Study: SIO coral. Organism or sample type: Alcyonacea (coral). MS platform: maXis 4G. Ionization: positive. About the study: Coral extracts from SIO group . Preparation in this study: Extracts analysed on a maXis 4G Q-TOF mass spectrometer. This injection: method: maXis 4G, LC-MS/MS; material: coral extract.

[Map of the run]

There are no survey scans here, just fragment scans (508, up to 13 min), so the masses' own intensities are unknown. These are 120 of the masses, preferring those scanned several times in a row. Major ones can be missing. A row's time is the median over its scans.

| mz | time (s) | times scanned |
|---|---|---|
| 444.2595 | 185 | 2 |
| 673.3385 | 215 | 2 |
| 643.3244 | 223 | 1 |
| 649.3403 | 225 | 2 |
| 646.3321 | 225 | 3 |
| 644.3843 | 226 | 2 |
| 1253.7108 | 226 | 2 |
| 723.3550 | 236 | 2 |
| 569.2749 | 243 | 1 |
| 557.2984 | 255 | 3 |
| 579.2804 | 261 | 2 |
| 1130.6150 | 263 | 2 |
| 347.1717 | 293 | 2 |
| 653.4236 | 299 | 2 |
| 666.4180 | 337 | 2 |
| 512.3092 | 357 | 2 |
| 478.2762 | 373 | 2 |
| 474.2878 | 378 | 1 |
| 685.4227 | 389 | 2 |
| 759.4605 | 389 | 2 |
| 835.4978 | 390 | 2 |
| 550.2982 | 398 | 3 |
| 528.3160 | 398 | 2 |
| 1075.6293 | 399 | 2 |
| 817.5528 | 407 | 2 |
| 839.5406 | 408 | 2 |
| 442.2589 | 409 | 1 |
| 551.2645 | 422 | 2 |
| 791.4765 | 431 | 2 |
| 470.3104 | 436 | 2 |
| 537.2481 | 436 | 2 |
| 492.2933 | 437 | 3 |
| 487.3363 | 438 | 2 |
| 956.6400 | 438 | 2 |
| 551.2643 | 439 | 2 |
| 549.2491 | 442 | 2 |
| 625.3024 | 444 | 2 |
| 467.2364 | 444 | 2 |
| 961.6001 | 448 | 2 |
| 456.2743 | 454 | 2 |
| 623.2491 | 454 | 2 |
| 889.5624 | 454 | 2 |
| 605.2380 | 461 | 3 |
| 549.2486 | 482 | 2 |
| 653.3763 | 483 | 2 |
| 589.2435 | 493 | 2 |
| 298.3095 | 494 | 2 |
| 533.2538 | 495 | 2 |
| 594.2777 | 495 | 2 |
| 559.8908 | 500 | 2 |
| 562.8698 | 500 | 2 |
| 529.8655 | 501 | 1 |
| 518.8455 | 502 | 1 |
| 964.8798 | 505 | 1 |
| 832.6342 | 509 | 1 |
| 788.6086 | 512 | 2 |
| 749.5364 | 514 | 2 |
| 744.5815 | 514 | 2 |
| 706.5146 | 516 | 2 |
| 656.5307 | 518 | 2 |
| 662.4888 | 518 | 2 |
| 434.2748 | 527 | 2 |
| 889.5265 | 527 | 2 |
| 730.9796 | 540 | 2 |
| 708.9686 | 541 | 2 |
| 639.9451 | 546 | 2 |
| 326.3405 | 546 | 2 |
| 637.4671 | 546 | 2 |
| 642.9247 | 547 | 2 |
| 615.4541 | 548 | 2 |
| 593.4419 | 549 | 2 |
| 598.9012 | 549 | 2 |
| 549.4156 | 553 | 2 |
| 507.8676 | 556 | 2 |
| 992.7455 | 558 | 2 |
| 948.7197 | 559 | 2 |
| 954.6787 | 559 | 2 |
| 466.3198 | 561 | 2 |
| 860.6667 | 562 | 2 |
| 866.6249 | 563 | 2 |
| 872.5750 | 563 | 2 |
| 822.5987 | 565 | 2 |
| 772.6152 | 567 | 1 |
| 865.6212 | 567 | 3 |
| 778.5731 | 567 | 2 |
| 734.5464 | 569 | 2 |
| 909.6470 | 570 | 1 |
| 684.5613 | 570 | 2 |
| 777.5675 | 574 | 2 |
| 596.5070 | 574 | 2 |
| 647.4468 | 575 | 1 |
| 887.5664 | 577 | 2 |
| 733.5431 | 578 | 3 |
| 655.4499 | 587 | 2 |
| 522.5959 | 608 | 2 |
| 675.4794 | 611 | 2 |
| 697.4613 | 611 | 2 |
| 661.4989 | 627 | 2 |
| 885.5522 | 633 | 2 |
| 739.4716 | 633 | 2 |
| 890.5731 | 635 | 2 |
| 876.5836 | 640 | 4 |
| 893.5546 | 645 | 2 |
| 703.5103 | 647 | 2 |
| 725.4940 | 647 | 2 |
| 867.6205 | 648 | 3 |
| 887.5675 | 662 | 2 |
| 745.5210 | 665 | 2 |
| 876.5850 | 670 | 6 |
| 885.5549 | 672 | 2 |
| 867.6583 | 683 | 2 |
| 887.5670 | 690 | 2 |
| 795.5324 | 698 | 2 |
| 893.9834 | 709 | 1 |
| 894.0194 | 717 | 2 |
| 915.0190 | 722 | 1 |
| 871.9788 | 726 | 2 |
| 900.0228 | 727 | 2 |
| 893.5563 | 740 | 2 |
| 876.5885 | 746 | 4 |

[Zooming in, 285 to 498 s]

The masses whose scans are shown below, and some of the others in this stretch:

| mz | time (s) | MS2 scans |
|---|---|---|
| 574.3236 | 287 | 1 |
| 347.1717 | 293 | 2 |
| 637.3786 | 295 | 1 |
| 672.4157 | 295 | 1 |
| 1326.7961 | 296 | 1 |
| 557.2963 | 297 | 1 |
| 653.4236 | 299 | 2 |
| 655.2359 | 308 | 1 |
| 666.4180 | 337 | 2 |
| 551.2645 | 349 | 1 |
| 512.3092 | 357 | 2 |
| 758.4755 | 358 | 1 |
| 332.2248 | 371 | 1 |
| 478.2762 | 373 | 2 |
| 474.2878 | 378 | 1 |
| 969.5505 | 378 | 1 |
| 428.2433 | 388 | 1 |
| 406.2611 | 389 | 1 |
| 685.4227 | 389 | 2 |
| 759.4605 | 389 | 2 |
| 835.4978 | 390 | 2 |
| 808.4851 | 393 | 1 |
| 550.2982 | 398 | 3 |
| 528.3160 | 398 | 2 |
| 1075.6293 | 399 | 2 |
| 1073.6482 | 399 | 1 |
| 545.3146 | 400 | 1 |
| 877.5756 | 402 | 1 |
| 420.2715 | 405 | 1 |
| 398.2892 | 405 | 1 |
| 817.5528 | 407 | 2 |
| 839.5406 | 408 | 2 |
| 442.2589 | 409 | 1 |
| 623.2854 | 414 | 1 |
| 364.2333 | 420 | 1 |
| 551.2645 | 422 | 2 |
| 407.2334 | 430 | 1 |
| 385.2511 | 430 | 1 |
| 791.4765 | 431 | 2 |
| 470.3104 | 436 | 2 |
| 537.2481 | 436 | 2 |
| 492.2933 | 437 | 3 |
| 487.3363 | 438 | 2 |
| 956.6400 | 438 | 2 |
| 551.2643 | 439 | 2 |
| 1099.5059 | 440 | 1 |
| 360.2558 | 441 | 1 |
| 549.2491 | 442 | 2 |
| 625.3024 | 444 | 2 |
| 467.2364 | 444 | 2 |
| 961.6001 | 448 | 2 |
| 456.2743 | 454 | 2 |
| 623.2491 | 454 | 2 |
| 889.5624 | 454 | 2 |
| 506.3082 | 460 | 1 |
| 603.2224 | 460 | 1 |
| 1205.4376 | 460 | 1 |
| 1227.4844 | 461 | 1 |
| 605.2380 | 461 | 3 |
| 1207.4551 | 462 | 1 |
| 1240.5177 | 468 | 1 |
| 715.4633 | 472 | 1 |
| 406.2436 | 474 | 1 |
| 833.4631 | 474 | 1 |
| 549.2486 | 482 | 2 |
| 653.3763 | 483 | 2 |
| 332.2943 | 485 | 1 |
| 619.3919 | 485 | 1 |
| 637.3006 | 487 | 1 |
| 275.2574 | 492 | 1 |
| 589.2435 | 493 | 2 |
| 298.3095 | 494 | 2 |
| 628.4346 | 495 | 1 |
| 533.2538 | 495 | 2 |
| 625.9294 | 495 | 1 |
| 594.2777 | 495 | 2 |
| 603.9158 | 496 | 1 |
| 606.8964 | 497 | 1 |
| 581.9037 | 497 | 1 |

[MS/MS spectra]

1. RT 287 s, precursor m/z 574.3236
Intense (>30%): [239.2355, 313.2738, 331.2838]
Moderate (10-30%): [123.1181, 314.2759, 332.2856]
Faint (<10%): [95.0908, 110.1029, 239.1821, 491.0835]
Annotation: Ion C25H52NO11S+, likely [M+NH4]+ of C25H48O11S; structure open. Likely class: Glycerolipids.
Peaks: m/z 239.1821 C15H27S+ | m/z 239.2355 C16H31O+ | m/z 313.2738 C19H37O3+ | m/z 331.2838 C19H39O4+

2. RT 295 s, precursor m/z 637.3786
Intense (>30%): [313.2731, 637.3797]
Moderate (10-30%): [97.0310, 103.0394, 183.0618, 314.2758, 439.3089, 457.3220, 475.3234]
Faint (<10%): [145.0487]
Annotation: Precursor loses C6H10O5 to 475.3234, C12H20O10 to 313.2731. Fragments with one fitting formula: 103.0394 C4H7O3+. No formula scored well. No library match.

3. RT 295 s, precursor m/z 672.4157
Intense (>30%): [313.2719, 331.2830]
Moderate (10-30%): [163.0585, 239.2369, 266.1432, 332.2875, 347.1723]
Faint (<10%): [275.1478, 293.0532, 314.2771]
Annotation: The ion is C31H62NO14+. Likely class: Glycerolipids.
Peaks: m/z 239.2369 C16H31O+ | m/z 275.1478 C13H23O6+ | m/z 313.2719 C19H37O3+ | m/z 331.2830 C19H39O4+ | m/z 347.1723 C19H25NO5+•

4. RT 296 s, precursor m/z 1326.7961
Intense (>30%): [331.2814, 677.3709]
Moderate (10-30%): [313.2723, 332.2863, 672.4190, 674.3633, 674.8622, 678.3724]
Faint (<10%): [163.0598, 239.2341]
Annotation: The ion is C62H120NO28+. Another ion of the same compound would help confirm this. Some main peaks are unassigned, so the spectrum may be mixed.

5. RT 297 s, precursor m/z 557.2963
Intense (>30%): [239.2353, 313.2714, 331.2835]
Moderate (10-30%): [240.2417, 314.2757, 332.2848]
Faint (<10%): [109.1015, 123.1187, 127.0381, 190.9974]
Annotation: Ion C25H49O11S+, likely [M+H]+ of C25H48O11S; structure open. Likely class: Glycerolipids.
Peaks: m/z 109.1015 C8H13+ | m/z 127.0381 C6H7O3+ | m/z 239.2353 C16H31O+ | m/z 313.2714 C19H37O3+ | m/z 331.2835 C19H39O4+

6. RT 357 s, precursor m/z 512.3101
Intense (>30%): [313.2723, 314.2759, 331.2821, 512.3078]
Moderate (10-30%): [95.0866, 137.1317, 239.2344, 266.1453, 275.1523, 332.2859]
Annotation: Fragments with one fitting formula: 137.1317 C10H17+. No formula scored well. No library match.

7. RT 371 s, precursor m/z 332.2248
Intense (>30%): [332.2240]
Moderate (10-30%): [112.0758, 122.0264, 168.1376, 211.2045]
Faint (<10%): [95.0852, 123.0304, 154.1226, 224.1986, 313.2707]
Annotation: Ion C17H34NO3S+, likely [M+H]+ of C17H33NO3S; structure open. Likely class: Carboxylic acids and derivatives.
Peaks: m/z 95.0852 C7H11+ | m/z 112.0758 C6H10NO+ | m/z 122.0264 C3H8NO2S+ | m/z 154.1226 C9H16NO+ (loss of C8H18O2S) | m/z 168.1376 C10H18NO+ (loss of C7H16O2S) | m/z 211.2045 C14H27O+ (loss of C3H7NO2S) | m/z 332.2240 C17H34NO3S+ precursor
Ranked candidates for C17H33NO3S [M+H]+: 3-sulfanyl-2-(tetradecanoylamino)propanoic acid, CCCCCCCCCCCCCC(=O)NC(CS)C(=O)O (0.44) | something else (0.56)

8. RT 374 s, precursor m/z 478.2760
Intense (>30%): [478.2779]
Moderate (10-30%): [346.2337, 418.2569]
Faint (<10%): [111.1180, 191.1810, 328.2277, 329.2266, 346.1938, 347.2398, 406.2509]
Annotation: Tentative composition C24H41NNaO7+. This scan alone may not settle the call.
Peaks: m/z 328.2277 C21H30NO2+ | m/z 346.2337 C19H33NNaO3+ (loss of C5H8O4) | m/z 478.2779 C24H41NNaO7+ precursor

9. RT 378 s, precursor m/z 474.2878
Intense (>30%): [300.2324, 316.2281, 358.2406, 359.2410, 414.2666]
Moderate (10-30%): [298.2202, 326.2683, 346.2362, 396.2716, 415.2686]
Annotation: Tentative composition C24H44NO6S+.
Peaks: m/z 298.2202 C17H32NOS+ (loss of C7H12O5) | m/z 316.2281 C17H34NO2S+ (loss of C7H10O4) | m/z 326.2683 C19H36NO3+ (loss of C5H8O3S) | m/z 346.2362 C21H32NO3+ | m/z 358.2406 C19H36NO3S+ (loss of C5H8O3) | m/z 396.2716 C22H38NO5+ (loss of C2H6OS) | m/z 414.2666 C22H40NO4S+ (loss of C2H4O2)

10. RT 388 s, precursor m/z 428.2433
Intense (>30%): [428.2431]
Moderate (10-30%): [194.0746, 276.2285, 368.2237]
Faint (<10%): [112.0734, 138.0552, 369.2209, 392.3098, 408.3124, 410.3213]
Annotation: Fragments with one fitting formula: 138.0552 C7H8NO2+. No formula scored well. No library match.

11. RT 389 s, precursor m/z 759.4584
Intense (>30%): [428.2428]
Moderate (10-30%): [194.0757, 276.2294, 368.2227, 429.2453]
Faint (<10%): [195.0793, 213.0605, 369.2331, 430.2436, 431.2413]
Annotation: Tentative formulas, best first: C42H67N2O8S+, score 0.12. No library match.

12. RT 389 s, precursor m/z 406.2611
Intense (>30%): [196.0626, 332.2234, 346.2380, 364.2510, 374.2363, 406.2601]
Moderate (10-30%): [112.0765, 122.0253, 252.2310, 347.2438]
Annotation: Precursor loses C2H2O to 364.2510, C2H4O2 to 346.2380. No formula scored well. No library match.

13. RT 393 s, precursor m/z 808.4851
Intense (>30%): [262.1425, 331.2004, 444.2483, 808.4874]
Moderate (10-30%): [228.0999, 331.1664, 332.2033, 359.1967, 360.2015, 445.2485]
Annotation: Ion C44H66N5O9+, likely [M+H]+ of C44H65N5O9; structure open. Likely class: Peptidomimetics.
Peaks: m/z 228.0999 C12H12N4O+• | m/z 262.1425 C15H20NO3+ | m/z 331.1664 C21H21N3O+• | m/z 331.2004 C19H27N2O3+ | m/z 359.1967 C20H27N2O4+ | m/z 444.2483 C24H34N3O5+ | m/z 445.2485 C28H33N2O3+
Ranked candidates for C44H65N5O9 [M+H]+: Viequeamide b, C#CCCCC1OC(=O)C(C(C)C)NC(=O)C(C)N(C)C(=O)C2CCCN2C(=O)C(Cc2ccccc2)OC(=O)C(C(C)C)N(C)C(=O)C(C(C)C)NC(=O)C1(C)C (0.12) | something else (0.88)

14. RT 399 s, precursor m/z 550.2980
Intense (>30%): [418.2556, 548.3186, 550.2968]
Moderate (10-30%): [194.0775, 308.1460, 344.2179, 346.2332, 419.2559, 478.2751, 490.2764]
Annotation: Ion C27H45NNaO9+, likely [M+Na]+ of C27H45NO9; structure open.
Peaks: m/z 194.0775 C8H13NNaO3+ | m/z 308.1460 C14H23NNaO5+ | m/z 344.2179 C19H31NNaO3+ | m/z 346.2332 C19H33NNaO3+ | m/z 418.2556 C22H37NNaO5+ (loss of C5H8O4) | m/z 478.2751 C24H41NNaO7+ (loss of C3H4O2) | m/z 490.2764 C25H41NNaO7+ (loss of C2H4O2) | m/z 550.2968 C27H45NNaO9+ precursor

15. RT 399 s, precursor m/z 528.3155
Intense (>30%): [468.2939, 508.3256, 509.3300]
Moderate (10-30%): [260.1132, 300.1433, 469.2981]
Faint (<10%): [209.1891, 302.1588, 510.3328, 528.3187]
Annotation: Comes out with scan 14, and the two masses fit one molecule, C27H45NO9, as [M+Na]+ there and [M+H]+ here. That would make the ion C27H46NO9+.

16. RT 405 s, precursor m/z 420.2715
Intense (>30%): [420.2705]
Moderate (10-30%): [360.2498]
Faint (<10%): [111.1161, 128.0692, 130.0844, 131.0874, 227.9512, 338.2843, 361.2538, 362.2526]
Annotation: Tentative composition C22H39NNaO5+.
Peaks: m/z 111.1161 C8H15+ | m/z 128.0692 C6H10NO2+ | m/z 360.2498 C20H35NNaO3+ (loss of C2H4O2) | m/z 420.2705 C22H39NNaO5+ precursor

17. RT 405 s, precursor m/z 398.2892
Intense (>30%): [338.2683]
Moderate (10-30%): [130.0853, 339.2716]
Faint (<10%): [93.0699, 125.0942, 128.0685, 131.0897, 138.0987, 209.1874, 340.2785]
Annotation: Ion C22H40NO5+, likely [M+H]+ of C22H39NO5; structure open.
Peaks: m/z 93.0699 C7H9+ | m/z 130.0853 C6H12NO2+ | m/z 338.2683 C20H36NO3+ (loss of C2H4O2)

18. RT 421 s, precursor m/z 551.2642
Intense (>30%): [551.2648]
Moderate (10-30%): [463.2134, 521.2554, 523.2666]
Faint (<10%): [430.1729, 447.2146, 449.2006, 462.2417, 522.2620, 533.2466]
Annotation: Tentative composition C33H35N4O4+. Likely class: Tetrapyrroles and derivatives.
Peaks: m/z 430.1729 C25H24N3O4+ (loss of C8H11N) | m/z 447.2146 C29H27N4O+ (loss of C4H8O3) | m/z 462.2417 C32H32NO2+ (loss of CH3N3O2) | m/z 521.2554 C32H33N4O3+ (loss of CH2O) | m/z 522.2620 C32H34N4O3+• | m/z 523.2666 C32H35N4O3+ (loss of CO) | m/z 551.2648 C33H35N4O4+ precursor

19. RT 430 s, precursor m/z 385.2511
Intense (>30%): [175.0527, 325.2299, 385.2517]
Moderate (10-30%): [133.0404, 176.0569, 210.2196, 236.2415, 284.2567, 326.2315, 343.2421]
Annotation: Precursor loses C2H4O2 to 325.2299. Tentative formulas, best first: C20H37N2O3S+, score 0.33. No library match.

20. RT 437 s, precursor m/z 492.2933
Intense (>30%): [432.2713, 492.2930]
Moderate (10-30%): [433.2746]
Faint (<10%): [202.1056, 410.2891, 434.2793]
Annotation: Ion C25H43NNaO7+, likely [M+Na]+ of C25H43NO7; structure open. Another ion of the same compound would help confirm this.
Peaks: m/z 432.2713 C23H39NNaO5+ (loss of C2H4O2) | m/z 492.2930 C25H43NNaO7+ precursor

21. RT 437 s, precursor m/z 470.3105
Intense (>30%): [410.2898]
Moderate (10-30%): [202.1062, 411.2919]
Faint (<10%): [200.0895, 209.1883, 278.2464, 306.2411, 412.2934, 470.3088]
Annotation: Comes out with scan 20, and the two masses fit one molecule, C25H43NO7, as [M+Na]+ there and [M+H]+ here. That would make the ion C25H44NO7+.
Peaks: m/z 202.1062 C9H16NO4+ | m/z 209.1883 C14H25O+ | m/z 410.2898 C23H40NO5+ (loss of C2H4O2) | m/z 470.3088 C25H44NO7+ precursor

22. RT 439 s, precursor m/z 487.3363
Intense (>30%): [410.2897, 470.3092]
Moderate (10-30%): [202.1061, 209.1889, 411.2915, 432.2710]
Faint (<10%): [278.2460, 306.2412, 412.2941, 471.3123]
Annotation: Comes out with scan 20, and together they fit one molecule, C25H43NO7, as [M+Na]+ there and [M+NH4]+ here. The ion is then C25H47N2O7+.
Peaks: m/z 202.1061 C9H16NO4+ | m/z 209.1889 C14H25O+ | m/z 278.2460 C18H32NO+ | m/z 306.2412 C19H32NO2+ (loss of C6H15NO5) | m/z 410.2897 C23H40NO5+ (loss of C2H7NO2) | m/z 470.3092 C25H44NO7+ (loss of NH3)

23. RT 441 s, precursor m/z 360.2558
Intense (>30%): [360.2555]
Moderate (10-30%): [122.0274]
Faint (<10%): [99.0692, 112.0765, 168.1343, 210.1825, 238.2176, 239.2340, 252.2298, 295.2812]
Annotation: Tentative composition C19H38NO3S+. This scan alone may not settle the call.

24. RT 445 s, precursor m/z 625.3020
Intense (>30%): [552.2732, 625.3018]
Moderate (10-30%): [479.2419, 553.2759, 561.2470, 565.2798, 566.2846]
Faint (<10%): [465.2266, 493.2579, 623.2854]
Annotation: Precursor loses C2H4O2 to 565.2798, C5H8O4 to 493.2579, C6H10O4 to 479.2419. No formula scored well. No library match.

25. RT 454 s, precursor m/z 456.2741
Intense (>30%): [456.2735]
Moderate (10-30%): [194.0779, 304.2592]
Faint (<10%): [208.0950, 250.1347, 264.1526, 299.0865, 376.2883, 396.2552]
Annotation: Tentative composition C22H43NNaO5S+. Another ion of the same compound would help confirm this.
Peaks: m/z 194.0779 C8H13NNaO3+ | m/z 304.2592 C18H35NNaO+ (loss of C4H8O4S) | m/z 376.2883 C20H42NO3S+ (loss of C2HNaO2) | m/z 456.2735 C22H43NNaO5S+ precursor

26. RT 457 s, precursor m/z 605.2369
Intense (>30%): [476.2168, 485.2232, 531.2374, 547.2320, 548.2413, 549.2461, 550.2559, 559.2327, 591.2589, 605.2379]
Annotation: Precursor loses CH2O2 to 559.2327, C2H2O3 to 531.2374. No formula scored well. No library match.

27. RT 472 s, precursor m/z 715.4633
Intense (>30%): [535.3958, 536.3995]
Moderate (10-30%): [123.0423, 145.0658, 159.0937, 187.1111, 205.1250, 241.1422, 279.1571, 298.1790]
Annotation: No formula scored well. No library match.

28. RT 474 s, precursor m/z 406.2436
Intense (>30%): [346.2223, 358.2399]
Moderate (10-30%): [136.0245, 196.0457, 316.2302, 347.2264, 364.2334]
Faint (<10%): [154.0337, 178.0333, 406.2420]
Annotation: Precursor loses C2H2O to 364.2334, CH4S to 358.2399, C2H4O2 to 346.2223. No formula scored well. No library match.

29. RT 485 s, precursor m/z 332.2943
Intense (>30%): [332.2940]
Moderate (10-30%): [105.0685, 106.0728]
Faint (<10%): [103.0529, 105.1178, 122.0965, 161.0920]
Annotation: The ion is C22H38NO+. This scan alone may not settle the call.

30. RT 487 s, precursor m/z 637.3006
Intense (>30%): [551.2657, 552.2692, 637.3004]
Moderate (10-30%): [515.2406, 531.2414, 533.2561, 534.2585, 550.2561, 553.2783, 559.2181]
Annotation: Tentative formulas, best first: C37H41N4O6+, score 0.17. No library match.

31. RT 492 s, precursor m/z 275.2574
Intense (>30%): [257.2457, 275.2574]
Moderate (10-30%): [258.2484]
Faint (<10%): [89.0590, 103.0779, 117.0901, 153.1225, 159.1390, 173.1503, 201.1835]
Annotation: The ion is C16H35O3+. Another ion of the same compound would help confirm this.
Peaks: m/z 117.0901 C6H13O2+ (loss of C10H22O) | m/z 201.1835 C12H25O2+ (loss of C4H10O) | m/z 257.2457 C16H33O2+ (loss of H2O) | m/z 275.2574 C16H35O3+ precursor

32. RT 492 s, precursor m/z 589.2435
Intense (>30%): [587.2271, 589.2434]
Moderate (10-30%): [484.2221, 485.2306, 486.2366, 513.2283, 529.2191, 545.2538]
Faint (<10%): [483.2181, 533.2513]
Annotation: Tentative composition C35H33N4O5+.

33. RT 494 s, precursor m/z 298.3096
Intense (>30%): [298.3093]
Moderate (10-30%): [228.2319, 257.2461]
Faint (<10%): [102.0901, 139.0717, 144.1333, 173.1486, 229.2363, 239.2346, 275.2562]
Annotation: The ion is C19H40NO+. This scan alone may not settle the call.

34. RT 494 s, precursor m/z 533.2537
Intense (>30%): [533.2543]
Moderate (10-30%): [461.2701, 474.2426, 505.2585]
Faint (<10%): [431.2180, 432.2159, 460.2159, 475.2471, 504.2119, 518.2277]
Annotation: Tentative composition C33H33N4O3+. This scan alone may not settle the call.

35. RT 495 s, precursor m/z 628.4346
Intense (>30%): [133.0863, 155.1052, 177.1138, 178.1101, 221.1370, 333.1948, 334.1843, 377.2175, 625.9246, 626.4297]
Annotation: Fragments with one fitting formula: 133.0863 C6H13O3+. Often a marker: 133.0863 (polyethylene glycol unit); isomers are possible. No formula scored well. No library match.

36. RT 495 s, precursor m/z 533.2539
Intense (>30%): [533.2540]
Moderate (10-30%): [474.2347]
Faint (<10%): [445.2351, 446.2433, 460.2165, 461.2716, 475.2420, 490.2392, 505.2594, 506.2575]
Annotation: Tentative composition C33H33N4O3+. This scan alone may not settle the call.

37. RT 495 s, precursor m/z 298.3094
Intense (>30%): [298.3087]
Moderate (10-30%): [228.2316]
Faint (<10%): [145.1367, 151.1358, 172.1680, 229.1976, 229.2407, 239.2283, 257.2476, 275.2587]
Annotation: [M+H]+ of C19H39NO; probably amylamine-C14:0, CCCCCCCCCCCCCC(=O)NCCCCC or a near isomer.

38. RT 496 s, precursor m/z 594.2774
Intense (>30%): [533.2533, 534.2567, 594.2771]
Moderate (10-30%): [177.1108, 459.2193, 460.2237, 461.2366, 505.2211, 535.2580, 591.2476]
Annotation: Tentative formulas, best first: C34H39F3N3OS+, score 0.27. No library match.

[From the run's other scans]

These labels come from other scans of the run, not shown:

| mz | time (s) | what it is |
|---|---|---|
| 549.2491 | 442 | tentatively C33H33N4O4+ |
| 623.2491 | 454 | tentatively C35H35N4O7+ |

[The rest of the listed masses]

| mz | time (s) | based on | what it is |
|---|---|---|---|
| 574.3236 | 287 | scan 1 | probably C25H48O11S [M+NH4]+ |
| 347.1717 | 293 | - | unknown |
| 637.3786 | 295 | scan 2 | unknown |
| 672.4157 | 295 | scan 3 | C31H62NO14+ |
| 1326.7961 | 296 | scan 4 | probably C62H120NO28+ (the spectrum may be mixed) |
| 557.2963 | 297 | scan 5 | probably C25H48O11S [M+H]+ |
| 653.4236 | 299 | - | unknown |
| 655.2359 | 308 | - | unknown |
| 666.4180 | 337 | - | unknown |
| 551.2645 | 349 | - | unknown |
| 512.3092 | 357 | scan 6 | unknown |
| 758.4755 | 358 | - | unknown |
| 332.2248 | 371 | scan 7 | probably C17H33NO3S [M+H]+ |
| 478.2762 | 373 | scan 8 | tentatively C24H41NNaO7+ |
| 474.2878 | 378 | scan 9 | tentatively C24H44NO6S+ |
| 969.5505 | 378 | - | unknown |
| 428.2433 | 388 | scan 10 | unknown |
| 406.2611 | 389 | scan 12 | unknown |
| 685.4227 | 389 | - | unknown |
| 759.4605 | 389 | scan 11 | unknown |
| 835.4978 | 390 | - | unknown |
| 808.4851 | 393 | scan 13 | probably C44H65N5O9 [M+H]+ |
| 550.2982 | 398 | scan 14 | probably C27H45NO9 [M+Na]+ |
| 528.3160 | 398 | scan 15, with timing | probably [M+H]+ of the molecule that gives 550.2982 (C27H45NO9) |
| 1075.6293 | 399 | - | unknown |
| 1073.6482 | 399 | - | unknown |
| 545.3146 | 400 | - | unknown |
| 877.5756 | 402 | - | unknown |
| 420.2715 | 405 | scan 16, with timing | probably [M+Na]+ of the molecule that gives 398.2892 (C22H39NO5) |
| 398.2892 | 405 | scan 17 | probably C22H39NO5 [M+H]+ |
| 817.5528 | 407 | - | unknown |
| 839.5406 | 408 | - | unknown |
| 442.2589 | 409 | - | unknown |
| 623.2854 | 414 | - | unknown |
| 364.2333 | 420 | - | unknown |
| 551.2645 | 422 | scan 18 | tentatively C33H35N4O4+ |
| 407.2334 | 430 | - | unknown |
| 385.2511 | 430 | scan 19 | unknown |
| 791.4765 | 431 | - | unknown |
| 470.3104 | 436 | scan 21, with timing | probably [M+H]+ of the molecule that gives 487.3363 (C25H43NO7) |
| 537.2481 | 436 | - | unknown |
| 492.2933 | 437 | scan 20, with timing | probably [M+Na]+ of the molecule that gives 487.3363 (C25H43NO7) |
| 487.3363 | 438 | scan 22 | probably C25H43NO7 [M+NH4]+ |
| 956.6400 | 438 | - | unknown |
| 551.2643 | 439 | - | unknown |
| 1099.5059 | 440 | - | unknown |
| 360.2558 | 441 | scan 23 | tentatively C19H38NO3S+ |
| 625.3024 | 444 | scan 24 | unknown |
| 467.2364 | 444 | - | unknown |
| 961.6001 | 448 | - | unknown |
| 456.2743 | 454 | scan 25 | tentatively C22H43NNaO5S+ |
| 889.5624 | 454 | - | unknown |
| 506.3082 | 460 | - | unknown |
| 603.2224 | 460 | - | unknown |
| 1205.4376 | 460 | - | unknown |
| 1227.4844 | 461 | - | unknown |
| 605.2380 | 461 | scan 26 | unknown |
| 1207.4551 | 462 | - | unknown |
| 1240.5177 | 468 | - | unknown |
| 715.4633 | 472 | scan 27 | unknown |
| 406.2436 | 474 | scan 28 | unknown |
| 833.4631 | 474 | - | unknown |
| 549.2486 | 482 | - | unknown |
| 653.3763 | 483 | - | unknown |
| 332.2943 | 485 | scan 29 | probably C22H38NO+ |
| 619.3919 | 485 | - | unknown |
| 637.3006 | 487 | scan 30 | unknown |
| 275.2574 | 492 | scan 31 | probably C16H35O3+ |
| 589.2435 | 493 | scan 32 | tentatively C35H33N4O5+ |
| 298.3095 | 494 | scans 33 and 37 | likely amylamine-C14:0 or an isomer, C19H39NO [M+H]+ |
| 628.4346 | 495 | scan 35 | unknown |
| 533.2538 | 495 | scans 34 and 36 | tentatively C33H33N4O3+ |
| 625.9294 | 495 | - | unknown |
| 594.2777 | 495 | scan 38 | unknown |
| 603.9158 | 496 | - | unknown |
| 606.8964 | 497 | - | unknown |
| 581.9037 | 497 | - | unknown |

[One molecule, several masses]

- At 398 s, 2 masses probably come from one molecule, C27H45NO9: 550.2982 [M+Na]+ and 528.3160 [M+H]+.
- At 405 s, 2 masses probably come from one molecule, C22H39NO5: 398.2892 [M+H]+ and 420.2715 [M+Na]+.
- At 438 s, 3 masses probably come from one molecule, C25H43NO7: 487.3363 [M+NH4]+, 470.3104 [M+H]+ and 492.2933 [M+Na]+.